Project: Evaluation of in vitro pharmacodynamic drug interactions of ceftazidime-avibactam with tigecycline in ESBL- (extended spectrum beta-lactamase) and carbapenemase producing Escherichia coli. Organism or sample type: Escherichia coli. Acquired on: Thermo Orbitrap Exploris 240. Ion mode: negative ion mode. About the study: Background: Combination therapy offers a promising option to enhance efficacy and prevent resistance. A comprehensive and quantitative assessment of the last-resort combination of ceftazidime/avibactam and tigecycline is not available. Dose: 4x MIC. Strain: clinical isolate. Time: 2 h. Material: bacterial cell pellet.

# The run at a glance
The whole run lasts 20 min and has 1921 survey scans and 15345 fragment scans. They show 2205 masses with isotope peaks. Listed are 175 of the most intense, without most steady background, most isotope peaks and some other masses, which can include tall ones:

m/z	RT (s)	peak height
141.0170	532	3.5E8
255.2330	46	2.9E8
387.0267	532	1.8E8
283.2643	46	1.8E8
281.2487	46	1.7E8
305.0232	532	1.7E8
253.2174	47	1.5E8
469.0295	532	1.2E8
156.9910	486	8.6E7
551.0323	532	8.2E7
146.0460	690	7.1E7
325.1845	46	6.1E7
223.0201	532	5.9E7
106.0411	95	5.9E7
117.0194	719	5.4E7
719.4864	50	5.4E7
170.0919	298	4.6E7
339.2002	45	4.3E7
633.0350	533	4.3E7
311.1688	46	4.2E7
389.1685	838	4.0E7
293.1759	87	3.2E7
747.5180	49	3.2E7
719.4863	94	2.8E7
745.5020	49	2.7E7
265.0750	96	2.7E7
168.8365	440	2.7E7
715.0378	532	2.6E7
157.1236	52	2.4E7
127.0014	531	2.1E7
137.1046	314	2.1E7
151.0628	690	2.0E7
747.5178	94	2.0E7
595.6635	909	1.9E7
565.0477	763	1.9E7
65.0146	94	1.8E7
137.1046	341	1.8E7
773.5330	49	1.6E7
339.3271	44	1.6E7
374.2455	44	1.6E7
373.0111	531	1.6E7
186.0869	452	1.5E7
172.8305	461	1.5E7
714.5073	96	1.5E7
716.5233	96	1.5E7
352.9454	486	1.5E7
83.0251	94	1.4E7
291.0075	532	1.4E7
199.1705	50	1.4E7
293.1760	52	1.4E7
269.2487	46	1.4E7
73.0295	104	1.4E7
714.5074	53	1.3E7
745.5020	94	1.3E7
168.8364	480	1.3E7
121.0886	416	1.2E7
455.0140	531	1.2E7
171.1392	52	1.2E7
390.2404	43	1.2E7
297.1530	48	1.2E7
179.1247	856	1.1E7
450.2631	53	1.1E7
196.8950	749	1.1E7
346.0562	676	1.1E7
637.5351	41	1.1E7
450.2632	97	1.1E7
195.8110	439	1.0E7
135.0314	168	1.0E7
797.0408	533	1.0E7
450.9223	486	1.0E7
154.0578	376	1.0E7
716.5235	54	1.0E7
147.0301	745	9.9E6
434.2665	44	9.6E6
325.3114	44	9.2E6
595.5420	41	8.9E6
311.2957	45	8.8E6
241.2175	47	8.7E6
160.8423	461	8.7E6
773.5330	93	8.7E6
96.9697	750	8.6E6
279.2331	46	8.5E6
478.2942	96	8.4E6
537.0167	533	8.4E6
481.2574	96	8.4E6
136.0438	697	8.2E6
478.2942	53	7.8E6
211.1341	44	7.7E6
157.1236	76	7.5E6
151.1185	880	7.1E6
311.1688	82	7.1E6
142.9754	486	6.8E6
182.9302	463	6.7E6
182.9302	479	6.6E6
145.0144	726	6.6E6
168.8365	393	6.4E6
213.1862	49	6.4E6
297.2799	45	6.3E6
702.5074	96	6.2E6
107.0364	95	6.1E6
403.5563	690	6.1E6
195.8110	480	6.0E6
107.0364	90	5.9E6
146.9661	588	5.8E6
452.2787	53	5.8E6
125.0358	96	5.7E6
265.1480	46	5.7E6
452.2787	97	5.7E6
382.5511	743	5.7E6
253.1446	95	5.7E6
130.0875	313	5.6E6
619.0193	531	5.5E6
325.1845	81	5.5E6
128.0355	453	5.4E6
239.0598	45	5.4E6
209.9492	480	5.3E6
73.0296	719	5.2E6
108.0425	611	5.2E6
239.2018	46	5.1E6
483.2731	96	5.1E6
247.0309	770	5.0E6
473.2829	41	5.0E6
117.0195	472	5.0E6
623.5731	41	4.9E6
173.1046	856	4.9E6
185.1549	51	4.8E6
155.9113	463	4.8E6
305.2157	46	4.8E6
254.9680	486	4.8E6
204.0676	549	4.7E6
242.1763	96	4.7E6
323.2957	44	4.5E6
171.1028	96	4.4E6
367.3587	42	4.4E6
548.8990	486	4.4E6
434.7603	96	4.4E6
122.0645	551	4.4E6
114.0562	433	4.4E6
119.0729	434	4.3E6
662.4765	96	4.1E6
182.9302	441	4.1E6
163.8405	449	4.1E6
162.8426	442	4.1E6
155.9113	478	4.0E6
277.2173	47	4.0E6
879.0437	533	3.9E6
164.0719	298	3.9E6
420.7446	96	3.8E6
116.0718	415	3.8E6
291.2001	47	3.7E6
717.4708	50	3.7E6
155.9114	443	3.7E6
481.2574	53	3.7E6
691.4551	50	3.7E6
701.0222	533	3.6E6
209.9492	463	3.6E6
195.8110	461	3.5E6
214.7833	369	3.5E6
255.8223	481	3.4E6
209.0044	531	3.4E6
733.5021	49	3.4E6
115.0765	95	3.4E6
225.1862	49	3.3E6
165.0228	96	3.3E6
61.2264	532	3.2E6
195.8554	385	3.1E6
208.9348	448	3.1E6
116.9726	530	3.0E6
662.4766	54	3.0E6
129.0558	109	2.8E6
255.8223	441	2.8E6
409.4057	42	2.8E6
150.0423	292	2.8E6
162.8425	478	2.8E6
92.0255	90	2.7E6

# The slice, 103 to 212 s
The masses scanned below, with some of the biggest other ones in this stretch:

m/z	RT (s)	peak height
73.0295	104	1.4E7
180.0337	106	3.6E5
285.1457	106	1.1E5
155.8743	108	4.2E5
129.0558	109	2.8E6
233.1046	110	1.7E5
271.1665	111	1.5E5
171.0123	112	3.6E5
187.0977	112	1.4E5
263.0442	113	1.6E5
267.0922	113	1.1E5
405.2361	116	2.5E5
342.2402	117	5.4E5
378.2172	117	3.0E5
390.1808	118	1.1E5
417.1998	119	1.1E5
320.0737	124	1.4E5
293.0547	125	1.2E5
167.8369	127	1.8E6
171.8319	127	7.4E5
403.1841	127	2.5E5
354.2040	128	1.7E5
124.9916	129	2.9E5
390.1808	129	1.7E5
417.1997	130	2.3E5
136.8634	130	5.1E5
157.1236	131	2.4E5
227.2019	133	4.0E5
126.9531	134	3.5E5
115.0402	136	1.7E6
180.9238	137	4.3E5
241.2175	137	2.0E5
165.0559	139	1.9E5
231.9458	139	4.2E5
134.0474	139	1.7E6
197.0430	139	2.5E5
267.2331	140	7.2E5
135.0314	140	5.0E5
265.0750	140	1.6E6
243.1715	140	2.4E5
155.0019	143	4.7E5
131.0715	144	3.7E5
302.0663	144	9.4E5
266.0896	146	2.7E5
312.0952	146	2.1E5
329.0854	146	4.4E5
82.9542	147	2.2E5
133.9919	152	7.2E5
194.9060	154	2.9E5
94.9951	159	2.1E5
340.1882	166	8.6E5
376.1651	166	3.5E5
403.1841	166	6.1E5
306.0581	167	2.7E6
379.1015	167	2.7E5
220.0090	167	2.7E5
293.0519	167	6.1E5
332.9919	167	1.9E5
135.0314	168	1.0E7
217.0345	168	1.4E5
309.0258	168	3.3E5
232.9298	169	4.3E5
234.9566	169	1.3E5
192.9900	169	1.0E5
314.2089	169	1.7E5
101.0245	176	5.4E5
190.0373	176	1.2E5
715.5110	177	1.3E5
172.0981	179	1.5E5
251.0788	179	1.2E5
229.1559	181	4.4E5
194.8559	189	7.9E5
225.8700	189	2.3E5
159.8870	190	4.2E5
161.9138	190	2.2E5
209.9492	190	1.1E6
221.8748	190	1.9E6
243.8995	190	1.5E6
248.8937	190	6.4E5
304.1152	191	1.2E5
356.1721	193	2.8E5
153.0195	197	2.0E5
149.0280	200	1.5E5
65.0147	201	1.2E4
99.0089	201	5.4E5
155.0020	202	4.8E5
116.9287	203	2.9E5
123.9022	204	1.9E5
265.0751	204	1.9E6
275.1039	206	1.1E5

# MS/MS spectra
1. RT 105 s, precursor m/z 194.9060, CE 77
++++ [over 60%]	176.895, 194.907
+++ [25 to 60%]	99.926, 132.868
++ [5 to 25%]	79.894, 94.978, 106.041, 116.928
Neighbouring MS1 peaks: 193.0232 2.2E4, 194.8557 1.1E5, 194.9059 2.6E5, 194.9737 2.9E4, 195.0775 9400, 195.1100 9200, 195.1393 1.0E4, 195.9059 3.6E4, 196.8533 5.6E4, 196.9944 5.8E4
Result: Reads as inorganic or metal-containing ion. Estimated probability 0.80.

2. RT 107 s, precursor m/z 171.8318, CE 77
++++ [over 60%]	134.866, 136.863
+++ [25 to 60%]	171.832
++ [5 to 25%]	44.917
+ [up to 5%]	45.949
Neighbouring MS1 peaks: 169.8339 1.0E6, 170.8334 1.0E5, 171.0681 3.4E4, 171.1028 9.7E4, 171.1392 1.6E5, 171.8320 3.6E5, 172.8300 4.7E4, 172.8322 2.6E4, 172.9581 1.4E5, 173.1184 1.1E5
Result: Reads as inorganic or metal-containing ion. Estimated probability 0.65.

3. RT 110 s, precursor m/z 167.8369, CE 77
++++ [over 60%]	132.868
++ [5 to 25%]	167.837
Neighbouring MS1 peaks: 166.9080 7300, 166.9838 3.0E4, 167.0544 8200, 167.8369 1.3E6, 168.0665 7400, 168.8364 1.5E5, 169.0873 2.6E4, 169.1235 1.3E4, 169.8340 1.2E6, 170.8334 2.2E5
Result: Reads as inorganic or metal-containing ion. Estimated probability 0.65.

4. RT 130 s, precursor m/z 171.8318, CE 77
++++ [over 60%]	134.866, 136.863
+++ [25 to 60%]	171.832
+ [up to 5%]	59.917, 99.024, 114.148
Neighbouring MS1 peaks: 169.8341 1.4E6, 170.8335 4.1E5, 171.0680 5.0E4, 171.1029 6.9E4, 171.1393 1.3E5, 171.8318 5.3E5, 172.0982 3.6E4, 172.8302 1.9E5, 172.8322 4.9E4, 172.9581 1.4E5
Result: Reads as inorganic or metal-containing ion. This scan alone may not settle the call. Estimated probability 0.78.

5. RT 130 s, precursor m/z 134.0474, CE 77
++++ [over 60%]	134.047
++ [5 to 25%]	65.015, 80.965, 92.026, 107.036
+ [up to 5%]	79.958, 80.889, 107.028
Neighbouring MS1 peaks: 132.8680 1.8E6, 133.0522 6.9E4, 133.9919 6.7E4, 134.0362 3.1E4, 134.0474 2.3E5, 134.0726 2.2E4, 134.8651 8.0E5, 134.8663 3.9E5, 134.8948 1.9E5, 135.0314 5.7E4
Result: The ion is C5H4N5-.

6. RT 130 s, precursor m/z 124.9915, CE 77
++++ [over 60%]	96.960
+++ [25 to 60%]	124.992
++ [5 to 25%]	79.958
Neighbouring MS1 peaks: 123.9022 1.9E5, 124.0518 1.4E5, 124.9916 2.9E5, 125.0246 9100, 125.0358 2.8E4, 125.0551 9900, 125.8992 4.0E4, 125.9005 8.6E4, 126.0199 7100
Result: Likely formula C2H6O4S ([M-H]-, ion C2H5O4S-). Estimated probability 0.96.
Chance of each structure for C2H6O4S [M-H]-: 0.22 Isethionic acid, O=S(=O)(O)CCO | 0.09 Ethyl sulfate, CCOS(=O)(=O)O | 0.69 something else
Peak formulas, by exact mass: 124.992 C2H5O4S- (precursor) | 96.960 HO4S- loss of C2H4

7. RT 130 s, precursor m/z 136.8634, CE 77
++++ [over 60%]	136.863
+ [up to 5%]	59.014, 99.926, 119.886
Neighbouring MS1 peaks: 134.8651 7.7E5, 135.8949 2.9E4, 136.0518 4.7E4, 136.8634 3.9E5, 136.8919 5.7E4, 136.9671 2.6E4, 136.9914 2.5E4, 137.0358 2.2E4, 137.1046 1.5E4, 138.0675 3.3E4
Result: Reads as inorganic or metal-containing ion. This scan alone may not settle the call. Estimated probability 0.78.

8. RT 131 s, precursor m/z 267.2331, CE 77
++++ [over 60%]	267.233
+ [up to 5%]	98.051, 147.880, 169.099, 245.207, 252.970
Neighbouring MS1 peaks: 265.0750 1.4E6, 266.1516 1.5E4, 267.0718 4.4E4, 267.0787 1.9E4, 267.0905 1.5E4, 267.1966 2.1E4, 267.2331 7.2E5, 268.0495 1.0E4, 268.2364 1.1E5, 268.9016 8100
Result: Ion formula probably C17H31O2-.

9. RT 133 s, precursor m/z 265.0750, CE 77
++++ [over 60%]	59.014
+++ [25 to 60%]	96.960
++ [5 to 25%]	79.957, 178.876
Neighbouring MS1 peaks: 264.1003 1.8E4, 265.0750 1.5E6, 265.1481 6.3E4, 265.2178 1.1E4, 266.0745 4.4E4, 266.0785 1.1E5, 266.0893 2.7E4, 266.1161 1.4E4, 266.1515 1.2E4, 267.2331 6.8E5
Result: The ion is C10H17O6S-. This scan alone may not settle the call. Estimated probability 0.91.
Peak formulas, by exact mass: 96.960 HO4S- | 59.014 C2H3O2-

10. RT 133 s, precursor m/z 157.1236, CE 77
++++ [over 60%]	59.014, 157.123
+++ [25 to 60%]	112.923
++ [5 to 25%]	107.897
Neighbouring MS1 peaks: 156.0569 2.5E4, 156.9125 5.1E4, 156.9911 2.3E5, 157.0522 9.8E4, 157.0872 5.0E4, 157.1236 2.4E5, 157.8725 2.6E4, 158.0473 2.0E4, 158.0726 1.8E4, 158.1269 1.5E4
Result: Likely formula C9H18O2 ([M-H]-, ion C9H17O2-). Estimated probability 0.81. The spectrum may be mixed.
Chance of each structure for C9H18O2 [M-H]-: 0.28 Heptyl acetate, CCCCCCCOC(C)=O | 0.72 something else
Peak formulas, by exact mass: 157.123 C9H17O2- (precursor) | 59.014 C2H3O2- loss of C7H14

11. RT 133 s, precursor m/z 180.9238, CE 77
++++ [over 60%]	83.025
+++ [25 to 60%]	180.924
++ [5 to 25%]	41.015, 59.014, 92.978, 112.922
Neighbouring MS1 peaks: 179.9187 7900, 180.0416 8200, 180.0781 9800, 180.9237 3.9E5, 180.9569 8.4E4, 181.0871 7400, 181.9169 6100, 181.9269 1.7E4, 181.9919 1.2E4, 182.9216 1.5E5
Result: Unassigned.

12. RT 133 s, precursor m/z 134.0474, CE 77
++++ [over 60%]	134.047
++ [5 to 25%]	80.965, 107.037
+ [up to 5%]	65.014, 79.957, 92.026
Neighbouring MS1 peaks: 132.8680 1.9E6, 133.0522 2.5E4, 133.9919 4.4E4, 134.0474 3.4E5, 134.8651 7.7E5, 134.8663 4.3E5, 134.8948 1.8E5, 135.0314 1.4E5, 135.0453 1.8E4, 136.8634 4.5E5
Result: The ion is C5H4N5-. Estimated probability 1.00.
Peak formulas, by exact mass: 134.047 C5H4N5- (precursor) | 107.037 C4H3N4- loss of HCN | 92.026 C4H2N3- loss of CH2N2 | 65.014 C3HN2- loss of C2H3N3

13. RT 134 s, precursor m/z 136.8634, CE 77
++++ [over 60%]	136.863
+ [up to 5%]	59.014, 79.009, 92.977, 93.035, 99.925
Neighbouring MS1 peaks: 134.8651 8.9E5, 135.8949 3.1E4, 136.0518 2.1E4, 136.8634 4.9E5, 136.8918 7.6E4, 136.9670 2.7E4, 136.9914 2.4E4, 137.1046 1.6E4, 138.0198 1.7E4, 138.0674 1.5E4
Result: Reads as inorganic or metal-containing ion. This scan alone may not settle the call. Estimated probability 0.78.

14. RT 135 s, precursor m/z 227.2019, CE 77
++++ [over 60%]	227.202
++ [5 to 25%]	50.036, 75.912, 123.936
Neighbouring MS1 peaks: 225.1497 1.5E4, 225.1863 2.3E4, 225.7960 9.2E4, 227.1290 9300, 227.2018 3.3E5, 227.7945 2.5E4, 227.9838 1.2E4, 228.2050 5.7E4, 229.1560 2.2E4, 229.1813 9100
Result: The ion is C14H27O2-. May be an in-source fragment.

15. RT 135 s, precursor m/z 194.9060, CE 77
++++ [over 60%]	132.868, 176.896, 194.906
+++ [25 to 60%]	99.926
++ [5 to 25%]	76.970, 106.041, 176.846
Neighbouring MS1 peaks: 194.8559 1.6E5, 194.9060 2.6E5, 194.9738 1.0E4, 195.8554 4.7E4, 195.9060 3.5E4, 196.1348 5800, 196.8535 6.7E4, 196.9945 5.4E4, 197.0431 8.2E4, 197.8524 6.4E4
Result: Reads as inorganic or metal-containing ion. Estimated probability 0.80.

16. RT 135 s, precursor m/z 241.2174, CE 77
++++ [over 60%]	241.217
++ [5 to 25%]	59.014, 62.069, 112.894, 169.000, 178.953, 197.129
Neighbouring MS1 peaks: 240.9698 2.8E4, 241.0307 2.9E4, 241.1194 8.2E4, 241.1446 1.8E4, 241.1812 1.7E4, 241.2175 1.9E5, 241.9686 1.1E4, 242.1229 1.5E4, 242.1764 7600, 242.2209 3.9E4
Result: Ion formula probably C15H29O2-.

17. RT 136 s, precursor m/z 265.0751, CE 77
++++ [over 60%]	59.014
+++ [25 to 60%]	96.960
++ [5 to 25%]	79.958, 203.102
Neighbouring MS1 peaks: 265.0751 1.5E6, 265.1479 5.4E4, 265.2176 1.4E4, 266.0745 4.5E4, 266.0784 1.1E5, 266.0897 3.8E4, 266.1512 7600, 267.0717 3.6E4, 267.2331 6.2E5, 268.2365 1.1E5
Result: Ion formula probably C10H17O6S-. This scan alone may not settle the call. Estimated probability 0.87.
Peak formulas, by exact mass: 96.960 HO4S- | 59.014 C2H3O2-

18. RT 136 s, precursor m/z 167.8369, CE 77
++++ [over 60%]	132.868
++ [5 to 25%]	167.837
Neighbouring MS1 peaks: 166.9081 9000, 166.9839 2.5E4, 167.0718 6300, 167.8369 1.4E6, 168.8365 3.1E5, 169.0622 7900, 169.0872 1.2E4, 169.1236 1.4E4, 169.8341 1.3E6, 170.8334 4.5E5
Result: Reads as inorganic or metal-containing ion. This scan alone may not settle the call. Estimated probability 0.78.

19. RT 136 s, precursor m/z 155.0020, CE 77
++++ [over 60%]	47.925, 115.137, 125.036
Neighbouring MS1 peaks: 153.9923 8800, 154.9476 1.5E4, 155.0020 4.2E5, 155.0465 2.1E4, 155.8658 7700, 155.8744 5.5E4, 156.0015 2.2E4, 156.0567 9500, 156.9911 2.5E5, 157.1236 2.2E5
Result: Ion formula probably C3H7O5S-. This scan alone may not settle the call. Some main peaks are unassigned, so the spectrum may be mixed.

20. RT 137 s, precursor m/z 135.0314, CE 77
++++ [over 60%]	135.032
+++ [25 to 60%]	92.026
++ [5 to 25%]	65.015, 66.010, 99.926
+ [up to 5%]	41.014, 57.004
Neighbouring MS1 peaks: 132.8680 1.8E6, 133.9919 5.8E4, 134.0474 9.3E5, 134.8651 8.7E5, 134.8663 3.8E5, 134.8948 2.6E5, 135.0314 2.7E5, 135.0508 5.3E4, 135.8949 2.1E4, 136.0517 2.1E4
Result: The ion is C5H3N4O-. Estimated probability 0.98. Likely class: Imidazopyrimidines. This scan alone may not settle the call. The spectrum may be mixed.
Peak formulas, by exact mass: 135.032 C5H3N4O- (precursor) | 92.026 C4H2N3- loss of HNCO | 65.015 C3HN2- loss of C2H2N2O

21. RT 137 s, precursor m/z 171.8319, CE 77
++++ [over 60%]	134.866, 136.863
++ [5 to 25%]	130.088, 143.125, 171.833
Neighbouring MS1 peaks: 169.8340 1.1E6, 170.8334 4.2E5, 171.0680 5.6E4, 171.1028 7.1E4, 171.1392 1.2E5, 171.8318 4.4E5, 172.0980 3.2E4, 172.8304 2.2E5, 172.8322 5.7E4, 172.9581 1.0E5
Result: Reads as inorganic or metal-containing ion. This scan alone may not settle the call. Estimated probability 0.78.

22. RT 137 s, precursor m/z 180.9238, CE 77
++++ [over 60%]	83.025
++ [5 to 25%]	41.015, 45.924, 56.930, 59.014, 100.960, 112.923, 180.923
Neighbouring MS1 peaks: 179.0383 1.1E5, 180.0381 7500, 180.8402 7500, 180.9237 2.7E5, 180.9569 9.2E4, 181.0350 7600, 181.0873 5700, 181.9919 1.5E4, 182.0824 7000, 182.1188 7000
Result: No annotation.

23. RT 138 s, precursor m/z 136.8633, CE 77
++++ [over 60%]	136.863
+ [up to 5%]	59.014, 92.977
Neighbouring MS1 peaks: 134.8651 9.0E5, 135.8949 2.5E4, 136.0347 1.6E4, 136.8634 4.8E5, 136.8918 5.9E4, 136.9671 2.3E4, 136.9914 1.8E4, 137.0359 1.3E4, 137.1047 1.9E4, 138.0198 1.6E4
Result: Reads as inorganic or metal-containing ion. This scan alone may not settle the call. Estimated probability 0.78.

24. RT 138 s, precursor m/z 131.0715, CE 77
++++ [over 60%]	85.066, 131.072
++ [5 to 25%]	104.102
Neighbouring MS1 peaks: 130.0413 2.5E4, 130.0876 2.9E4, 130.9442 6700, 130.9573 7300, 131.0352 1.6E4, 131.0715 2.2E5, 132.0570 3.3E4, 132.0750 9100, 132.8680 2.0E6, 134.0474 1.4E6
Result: The ion is C6H11O3-. This scan alone may not settle the call. Estimated probability 0.98.
Peak formulas, by exact mass: 131.072 C6H11O3- (precursor) | 85.066 C5H9O- loss of CH2O2

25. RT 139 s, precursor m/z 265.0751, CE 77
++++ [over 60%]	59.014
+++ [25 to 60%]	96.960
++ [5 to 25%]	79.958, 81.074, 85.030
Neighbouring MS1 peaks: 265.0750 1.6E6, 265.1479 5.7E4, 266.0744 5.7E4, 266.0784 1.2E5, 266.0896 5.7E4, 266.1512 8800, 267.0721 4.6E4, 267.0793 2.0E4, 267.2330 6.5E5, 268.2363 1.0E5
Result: Ion formula probably C10H17O6S-. This scan alone may not settle the call. Estimated probability 0.87.
Peak formulas, by exact mass: 96.960 HO4S- | 85.030 C4H5O2- | 59.014 C2H3O2-

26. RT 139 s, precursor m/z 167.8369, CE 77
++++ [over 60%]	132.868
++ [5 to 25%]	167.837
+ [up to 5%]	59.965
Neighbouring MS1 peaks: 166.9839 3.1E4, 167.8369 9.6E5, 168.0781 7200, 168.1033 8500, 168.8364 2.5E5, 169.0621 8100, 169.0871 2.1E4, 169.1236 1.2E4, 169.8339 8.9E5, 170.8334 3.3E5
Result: Reads as inorganic or metal-containing ion. Estimated probability 0.65.

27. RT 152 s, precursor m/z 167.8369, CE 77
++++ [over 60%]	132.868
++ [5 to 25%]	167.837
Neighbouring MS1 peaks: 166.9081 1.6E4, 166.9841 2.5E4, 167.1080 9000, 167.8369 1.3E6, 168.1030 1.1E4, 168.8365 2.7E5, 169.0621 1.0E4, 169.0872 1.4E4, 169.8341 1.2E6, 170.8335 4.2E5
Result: Reads as inorganic or metal-containing ion. This scan alone may not settle the call. Estimated probability 0.78.

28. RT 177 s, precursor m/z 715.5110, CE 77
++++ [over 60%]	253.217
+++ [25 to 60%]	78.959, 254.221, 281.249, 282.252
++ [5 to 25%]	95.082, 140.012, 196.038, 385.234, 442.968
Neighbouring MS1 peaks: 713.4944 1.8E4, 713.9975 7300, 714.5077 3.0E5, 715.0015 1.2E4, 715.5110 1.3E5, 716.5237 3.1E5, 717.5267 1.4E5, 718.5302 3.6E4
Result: [M-H]- of PE 34:2, C39H74NO8P. What was isolated is the M+1 isotope of that ion. Estimated probability 0.91.

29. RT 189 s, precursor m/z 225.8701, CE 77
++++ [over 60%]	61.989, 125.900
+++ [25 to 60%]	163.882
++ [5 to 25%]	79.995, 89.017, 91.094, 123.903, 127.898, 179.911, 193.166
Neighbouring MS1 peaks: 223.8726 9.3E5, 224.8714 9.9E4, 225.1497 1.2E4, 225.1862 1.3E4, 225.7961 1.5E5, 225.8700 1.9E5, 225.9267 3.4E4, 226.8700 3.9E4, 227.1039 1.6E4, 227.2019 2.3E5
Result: Reads as inorganic or metal-containing ion. Estimated probability 0.80. The spectrum may be mixed.

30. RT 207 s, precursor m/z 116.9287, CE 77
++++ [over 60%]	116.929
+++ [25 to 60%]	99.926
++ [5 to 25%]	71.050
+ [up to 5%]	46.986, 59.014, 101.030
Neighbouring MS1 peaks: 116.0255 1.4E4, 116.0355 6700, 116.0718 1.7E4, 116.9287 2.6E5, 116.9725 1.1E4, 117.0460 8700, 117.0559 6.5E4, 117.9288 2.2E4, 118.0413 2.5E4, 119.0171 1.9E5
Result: Not annotated.

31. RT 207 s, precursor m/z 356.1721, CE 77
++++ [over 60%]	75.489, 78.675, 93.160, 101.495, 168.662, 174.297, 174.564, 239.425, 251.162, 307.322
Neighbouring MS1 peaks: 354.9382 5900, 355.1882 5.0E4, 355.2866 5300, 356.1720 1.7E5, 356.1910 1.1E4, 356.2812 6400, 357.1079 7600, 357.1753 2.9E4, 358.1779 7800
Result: Ion formula probably C17H26NO7-. This scan alone may not settle the call. Some main peaks are unassigned, so the spectrum may be mixed.

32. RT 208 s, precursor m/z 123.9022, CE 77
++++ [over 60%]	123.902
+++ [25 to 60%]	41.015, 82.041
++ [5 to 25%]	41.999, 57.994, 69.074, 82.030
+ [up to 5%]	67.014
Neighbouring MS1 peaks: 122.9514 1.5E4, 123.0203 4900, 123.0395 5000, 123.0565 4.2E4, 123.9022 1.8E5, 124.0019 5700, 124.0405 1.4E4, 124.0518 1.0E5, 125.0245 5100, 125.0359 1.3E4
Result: Unassigned.

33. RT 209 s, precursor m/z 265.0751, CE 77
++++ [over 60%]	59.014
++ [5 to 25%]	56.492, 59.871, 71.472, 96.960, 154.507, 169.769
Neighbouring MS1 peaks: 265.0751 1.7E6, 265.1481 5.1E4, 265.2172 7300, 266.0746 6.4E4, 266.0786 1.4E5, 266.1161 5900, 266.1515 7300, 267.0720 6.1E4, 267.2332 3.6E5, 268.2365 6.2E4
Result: Likely formula C10H18O6S ([M-H]-, ion C10H17O6S-). This scan alone may not settle the call. Estimated probability 0.73.
Peak formulas, by exact mass: 96.960 HO4S- | 59.014 C2H3O2-

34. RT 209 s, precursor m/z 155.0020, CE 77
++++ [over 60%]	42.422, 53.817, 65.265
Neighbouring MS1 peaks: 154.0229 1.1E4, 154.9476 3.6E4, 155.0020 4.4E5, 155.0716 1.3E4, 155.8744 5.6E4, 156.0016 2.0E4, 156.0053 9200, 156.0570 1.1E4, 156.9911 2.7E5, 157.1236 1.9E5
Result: Ion formula probably C3H7O5S-. This scan alone may not settle the call.

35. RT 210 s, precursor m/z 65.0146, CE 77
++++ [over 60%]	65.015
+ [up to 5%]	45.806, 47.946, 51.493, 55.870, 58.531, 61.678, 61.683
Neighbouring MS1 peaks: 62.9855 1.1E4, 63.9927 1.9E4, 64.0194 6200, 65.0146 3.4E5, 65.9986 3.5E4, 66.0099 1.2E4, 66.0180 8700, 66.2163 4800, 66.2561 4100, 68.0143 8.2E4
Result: Ion formula probably C3HN2-. This scan alone may not settle the call.

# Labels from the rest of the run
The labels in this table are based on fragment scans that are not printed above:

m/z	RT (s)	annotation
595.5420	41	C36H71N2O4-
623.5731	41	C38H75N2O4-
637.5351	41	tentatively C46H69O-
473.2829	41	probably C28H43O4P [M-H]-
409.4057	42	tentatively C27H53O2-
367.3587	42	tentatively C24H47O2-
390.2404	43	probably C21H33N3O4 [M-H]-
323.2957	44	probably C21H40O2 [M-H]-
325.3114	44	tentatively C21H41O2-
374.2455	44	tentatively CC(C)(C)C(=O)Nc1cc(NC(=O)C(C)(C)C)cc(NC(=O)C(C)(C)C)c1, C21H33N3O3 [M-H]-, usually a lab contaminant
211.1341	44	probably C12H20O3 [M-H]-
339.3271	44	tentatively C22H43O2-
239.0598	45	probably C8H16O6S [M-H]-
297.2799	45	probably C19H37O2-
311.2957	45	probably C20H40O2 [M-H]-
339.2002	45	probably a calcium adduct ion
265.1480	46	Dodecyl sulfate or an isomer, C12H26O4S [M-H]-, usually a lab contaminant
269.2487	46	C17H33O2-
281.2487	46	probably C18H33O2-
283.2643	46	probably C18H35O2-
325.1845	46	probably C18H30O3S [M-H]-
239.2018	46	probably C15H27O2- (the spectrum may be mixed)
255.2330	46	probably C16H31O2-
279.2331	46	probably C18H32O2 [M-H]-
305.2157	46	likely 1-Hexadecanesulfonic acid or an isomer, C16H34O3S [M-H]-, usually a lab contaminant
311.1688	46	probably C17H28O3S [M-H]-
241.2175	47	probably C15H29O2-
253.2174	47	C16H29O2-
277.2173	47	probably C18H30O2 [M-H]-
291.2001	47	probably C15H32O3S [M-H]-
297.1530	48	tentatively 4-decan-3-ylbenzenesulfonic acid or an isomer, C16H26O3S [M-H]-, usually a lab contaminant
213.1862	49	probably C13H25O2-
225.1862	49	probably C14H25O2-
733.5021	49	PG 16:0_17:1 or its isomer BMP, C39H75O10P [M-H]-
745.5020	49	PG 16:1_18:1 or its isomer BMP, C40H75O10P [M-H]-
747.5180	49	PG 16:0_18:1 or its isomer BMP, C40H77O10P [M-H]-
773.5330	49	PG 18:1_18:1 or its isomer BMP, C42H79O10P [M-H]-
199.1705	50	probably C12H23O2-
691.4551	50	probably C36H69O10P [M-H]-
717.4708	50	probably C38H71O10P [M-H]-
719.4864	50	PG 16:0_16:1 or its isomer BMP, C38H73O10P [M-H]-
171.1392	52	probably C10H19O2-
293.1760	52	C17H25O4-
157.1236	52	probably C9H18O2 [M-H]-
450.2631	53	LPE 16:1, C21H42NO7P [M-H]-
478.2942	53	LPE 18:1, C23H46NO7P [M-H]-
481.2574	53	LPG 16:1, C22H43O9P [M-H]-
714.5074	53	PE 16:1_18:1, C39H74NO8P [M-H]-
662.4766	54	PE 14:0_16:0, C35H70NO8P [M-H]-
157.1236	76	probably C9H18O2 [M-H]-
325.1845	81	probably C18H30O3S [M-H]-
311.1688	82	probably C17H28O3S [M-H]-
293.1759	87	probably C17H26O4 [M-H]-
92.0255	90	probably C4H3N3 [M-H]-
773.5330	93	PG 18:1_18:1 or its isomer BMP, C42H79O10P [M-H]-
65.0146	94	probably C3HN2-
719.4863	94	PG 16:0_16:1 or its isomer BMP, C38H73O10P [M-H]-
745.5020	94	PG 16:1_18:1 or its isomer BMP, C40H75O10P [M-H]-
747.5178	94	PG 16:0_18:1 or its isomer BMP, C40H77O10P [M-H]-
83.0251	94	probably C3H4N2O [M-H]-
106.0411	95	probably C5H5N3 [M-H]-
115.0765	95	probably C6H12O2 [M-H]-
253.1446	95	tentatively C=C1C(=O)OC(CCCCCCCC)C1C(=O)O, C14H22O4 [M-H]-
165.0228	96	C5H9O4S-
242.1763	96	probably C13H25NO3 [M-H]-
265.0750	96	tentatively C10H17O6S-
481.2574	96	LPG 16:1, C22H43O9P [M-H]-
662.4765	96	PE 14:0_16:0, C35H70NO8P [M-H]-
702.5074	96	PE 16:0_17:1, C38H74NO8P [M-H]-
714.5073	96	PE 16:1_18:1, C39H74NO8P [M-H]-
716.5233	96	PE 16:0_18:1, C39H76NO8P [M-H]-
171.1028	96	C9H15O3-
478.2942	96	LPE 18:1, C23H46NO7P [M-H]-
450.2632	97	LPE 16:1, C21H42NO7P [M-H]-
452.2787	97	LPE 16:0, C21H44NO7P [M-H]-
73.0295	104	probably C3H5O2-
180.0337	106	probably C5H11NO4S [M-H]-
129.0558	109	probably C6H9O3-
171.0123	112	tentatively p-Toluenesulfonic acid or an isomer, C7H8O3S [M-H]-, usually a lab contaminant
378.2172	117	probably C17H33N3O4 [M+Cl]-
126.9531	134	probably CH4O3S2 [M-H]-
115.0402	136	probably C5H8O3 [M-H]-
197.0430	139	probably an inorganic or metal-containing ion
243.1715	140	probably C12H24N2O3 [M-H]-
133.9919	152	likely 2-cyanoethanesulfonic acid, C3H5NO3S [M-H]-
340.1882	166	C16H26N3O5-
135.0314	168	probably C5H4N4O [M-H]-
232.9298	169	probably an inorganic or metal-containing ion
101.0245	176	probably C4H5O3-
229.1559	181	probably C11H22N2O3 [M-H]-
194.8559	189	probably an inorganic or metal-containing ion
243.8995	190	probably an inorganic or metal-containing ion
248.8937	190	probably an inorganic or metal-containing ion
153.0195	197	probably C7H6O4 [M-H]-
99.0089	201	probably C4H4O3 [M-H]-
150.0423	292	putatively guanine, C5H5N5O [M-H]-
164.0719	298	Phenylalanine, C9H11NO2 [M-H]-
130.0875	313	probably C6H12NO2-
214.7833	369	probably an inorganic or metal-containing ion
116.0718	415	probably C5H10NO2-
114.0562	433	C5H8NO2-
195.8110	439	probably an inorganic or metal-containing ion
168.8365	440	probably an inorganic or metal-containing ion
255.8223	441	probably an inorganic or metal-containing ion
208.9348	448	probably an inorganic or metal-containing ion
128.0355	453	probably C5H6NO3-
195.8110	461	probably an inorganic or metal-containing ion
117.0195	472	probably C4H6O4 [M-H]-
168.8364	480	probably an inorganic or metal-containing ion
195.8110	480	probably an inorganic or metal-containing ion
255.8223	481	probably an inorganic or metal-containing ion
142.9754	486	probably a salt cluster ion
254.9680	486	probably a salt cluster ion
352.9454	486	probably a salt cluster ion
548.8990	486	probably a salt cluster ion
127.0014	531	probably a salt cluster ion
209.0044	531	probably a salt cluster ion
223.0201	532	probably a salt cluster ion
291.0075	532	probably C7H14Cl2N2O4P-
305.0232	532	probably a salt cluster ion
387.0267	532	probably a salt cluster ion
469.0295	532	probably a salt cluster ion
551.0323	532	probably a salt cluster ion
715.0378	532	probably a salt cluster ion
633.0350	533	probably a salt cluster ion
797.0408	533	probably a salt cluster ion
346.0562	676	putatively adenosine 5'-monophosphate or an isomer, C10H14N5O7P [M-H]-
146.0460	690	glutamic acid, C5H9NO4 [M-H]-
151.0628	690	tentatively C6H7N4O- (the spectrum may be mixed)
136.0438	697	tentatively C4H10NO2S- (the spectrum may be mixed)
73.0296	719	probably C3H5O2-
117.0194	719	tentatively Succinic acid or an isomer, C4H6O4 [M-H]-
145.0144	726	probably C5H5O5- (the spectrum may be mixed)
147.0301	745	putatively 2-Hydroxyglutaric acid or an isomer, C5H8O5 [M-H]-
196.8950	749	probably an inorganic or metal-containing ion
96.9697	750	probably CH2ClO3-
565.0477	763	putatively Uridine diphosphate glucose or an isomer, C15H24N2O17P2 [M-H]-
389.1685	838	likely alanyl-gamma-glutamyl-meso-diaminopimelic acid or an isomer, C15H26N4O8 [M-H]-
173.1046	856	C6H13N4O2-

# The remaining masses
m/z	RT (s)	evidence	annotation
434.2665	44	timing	probably [M+CH3COO]- of the molecule that gives 374.2455 (C21H33N3O3), usually a lab contaminant
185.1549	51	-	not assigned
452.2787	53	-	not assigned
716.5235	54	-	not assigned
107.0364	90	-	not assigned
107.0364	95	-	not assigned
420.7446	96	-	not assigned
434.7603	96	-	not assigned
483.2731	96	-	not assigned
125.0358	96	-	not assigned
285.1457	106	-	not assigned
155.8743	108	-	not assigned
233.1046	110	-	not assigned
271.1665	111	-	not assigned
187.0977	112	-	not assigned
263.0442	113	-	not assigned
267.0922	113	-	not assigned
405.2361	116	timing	probably [M+NO3]- of the molecule that gives 378.2172 (C17H33N3O4)
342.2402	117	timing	probably [M-H]- of the molecule that gives 378.2172 (C17H33N3O4)
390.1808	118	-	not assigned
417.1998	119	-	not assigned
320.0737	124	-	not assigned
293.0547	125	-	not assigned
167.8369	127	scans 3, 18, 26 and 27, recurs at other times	probably an inorganic or metal-containing ion (perhaps background, or a peak's tail)
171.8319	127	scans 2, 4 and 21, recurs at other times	probably an inorganic or metal-containing ion (perhaps background, or a peak's tail)
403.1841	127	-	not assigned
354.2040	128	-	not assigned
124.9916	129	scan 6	probably C2H6O4S [M-H]-
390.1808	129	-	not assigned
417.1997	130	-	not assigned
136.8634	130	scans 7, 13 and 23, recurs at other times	probably an inorganic or metal-containing ion (perhaps background, or a peak's tail)
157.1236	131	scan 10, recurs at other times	probably C9H18O2 [M-H]- (the spectrum may be mixed) (perhaps background, or a peak's tail)
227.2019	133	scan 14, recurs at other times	probably C14H27O2- (perhaps background, or a peak's tail)
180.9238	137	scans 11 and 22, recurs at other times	not assigned (perhaps background, or a peak's tail)
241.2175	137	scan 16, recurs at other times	tentatively C15H29O2- (perhaps background, or a peak's tail)
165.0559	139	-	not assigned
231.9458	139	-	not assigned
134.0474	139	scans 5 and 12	probably C5H4N5-
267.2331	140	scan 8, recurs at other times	tentatively C17H31O2- (perhaps background, or a peak's tail)
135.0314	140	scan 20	probably C5H3N4O- (the spectrum may be mixed)
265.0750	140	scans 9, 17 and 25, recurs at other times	probably C10H17O6S- (perhaps background, or a peak's tail)
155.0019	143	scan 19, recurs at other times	tentatively C3H7O5S- (the spectrum may be mixed) (perhaps background, or a peak's tail)
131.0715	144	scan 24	probably C6H11O3-
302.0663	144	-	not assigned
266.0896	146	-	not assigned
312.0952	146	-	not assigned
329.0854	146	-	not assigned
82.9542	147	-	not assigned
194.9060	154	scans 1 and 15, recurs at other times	probably an inorganic or metal-containing ion (perhaps background, or a peak's tail)
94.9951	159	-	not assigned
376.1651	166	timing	probably [M+Cl]- of the molecule that gives 340.1882 (C16H27N3O5)
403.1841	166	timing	probably [M+NO3]- of the molecule that gives 340.1882 (C16H27N3O5)
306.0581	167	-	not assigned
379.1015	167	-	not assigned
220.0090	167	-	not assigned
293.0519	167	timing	probably [2M+Na-2H]- of the molecule that gives 135.0314 (C5H4N4O)
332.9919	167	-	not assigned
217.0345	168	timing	probably [M-H+CH3COONa]- of the molecule that gives 135.0314 (C5H4N4O)
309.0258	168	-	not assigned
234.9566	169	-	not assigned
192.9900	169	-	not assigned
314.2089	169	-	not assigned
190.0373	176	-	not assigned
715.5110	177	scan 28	perhaps an isotope peak of C39H73NO8P-
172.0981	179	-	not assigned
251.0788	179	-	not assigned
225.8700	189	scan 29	probably an inorganic or metal-containing ion
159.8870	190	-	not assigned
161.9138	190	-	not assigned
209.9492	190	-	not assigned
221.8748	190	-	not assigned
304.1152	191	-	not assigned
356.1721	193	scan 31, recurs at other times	tentatively C17H26NO7- (the spectrum may be mixed) (perhaps background, or a peak's tail)
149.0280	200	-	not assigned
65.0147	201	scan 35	tentatively C3HN2-
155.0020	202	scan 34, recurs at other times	tentatively C3H7O5S- (perhaps background, or a peak's tail)
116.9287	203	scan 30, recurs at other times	not assigned (perhaps background, or a peak's tail)
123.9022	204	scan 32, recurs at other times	not assigned (perhaps background, or a peak's tail)
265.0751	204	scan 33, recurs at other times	probably C10H18O6S [M-H]- (perhaps background, or a peak's tail)
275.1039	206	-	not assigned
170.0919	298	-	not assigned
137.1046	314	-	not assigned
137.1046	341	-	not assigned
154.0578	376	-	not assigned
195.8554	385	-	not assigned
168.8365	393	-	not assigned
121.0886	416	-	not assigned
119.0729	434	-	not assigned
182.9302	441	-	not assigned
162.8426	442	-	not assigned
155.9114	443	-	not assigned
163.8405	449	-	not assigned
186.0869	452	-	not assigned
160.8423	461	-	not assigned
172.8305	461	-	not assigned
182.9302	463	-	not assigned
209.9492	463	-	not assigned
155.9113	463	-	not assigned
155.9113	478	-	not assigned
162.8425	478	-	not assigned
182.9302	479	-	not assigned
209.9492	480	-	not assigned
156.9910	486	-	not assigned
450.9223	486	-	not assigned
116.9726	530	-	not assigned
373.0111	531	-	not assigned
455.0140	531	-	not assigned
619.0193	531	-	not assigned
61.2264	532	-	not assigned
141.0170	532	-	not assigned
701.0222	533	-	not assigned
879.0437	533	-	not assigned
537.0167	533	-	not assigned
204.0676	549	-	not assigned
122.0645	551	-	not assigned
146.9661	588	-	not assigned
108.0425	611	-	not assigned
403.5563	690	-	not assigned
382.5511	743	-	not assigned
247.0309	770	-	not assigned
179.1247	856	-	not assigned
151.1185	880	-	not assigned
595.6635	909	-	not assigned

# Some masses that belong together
- At 44 s, 2 masses probably come from one molecule, tentatively CC(C)(C)C(=O)Nc1cc(NC(=O)C(C)(C)C)cc(NC(=O)C(C)(C)C)c1 (C21H33N3O3), usually a lab contaminant: 374.2455 [M-H]- and 434.2665 [M+CH3COO]-.
- At 117 s, 3 masses probably come from one molecule, C17H33N3O4: 378.2172 [M+Cl]-, 342.2402 [M-H]- and 405.2361 [M+NO3]-.
- At 166 s, 3 masses probably come from one molecule, C16H27N3O5: 340.1882 [M-H]-, 376.1651 [M+Cl]- and 403.1841 [M+NO3]-.
- At 168 s, 3 masses probably come from one molecule, C5H4N4O: 135.0314 [M-H]-, 217.0345 [M-H+CH3COONa]- and 293.0519 [2M+Na-2H]-.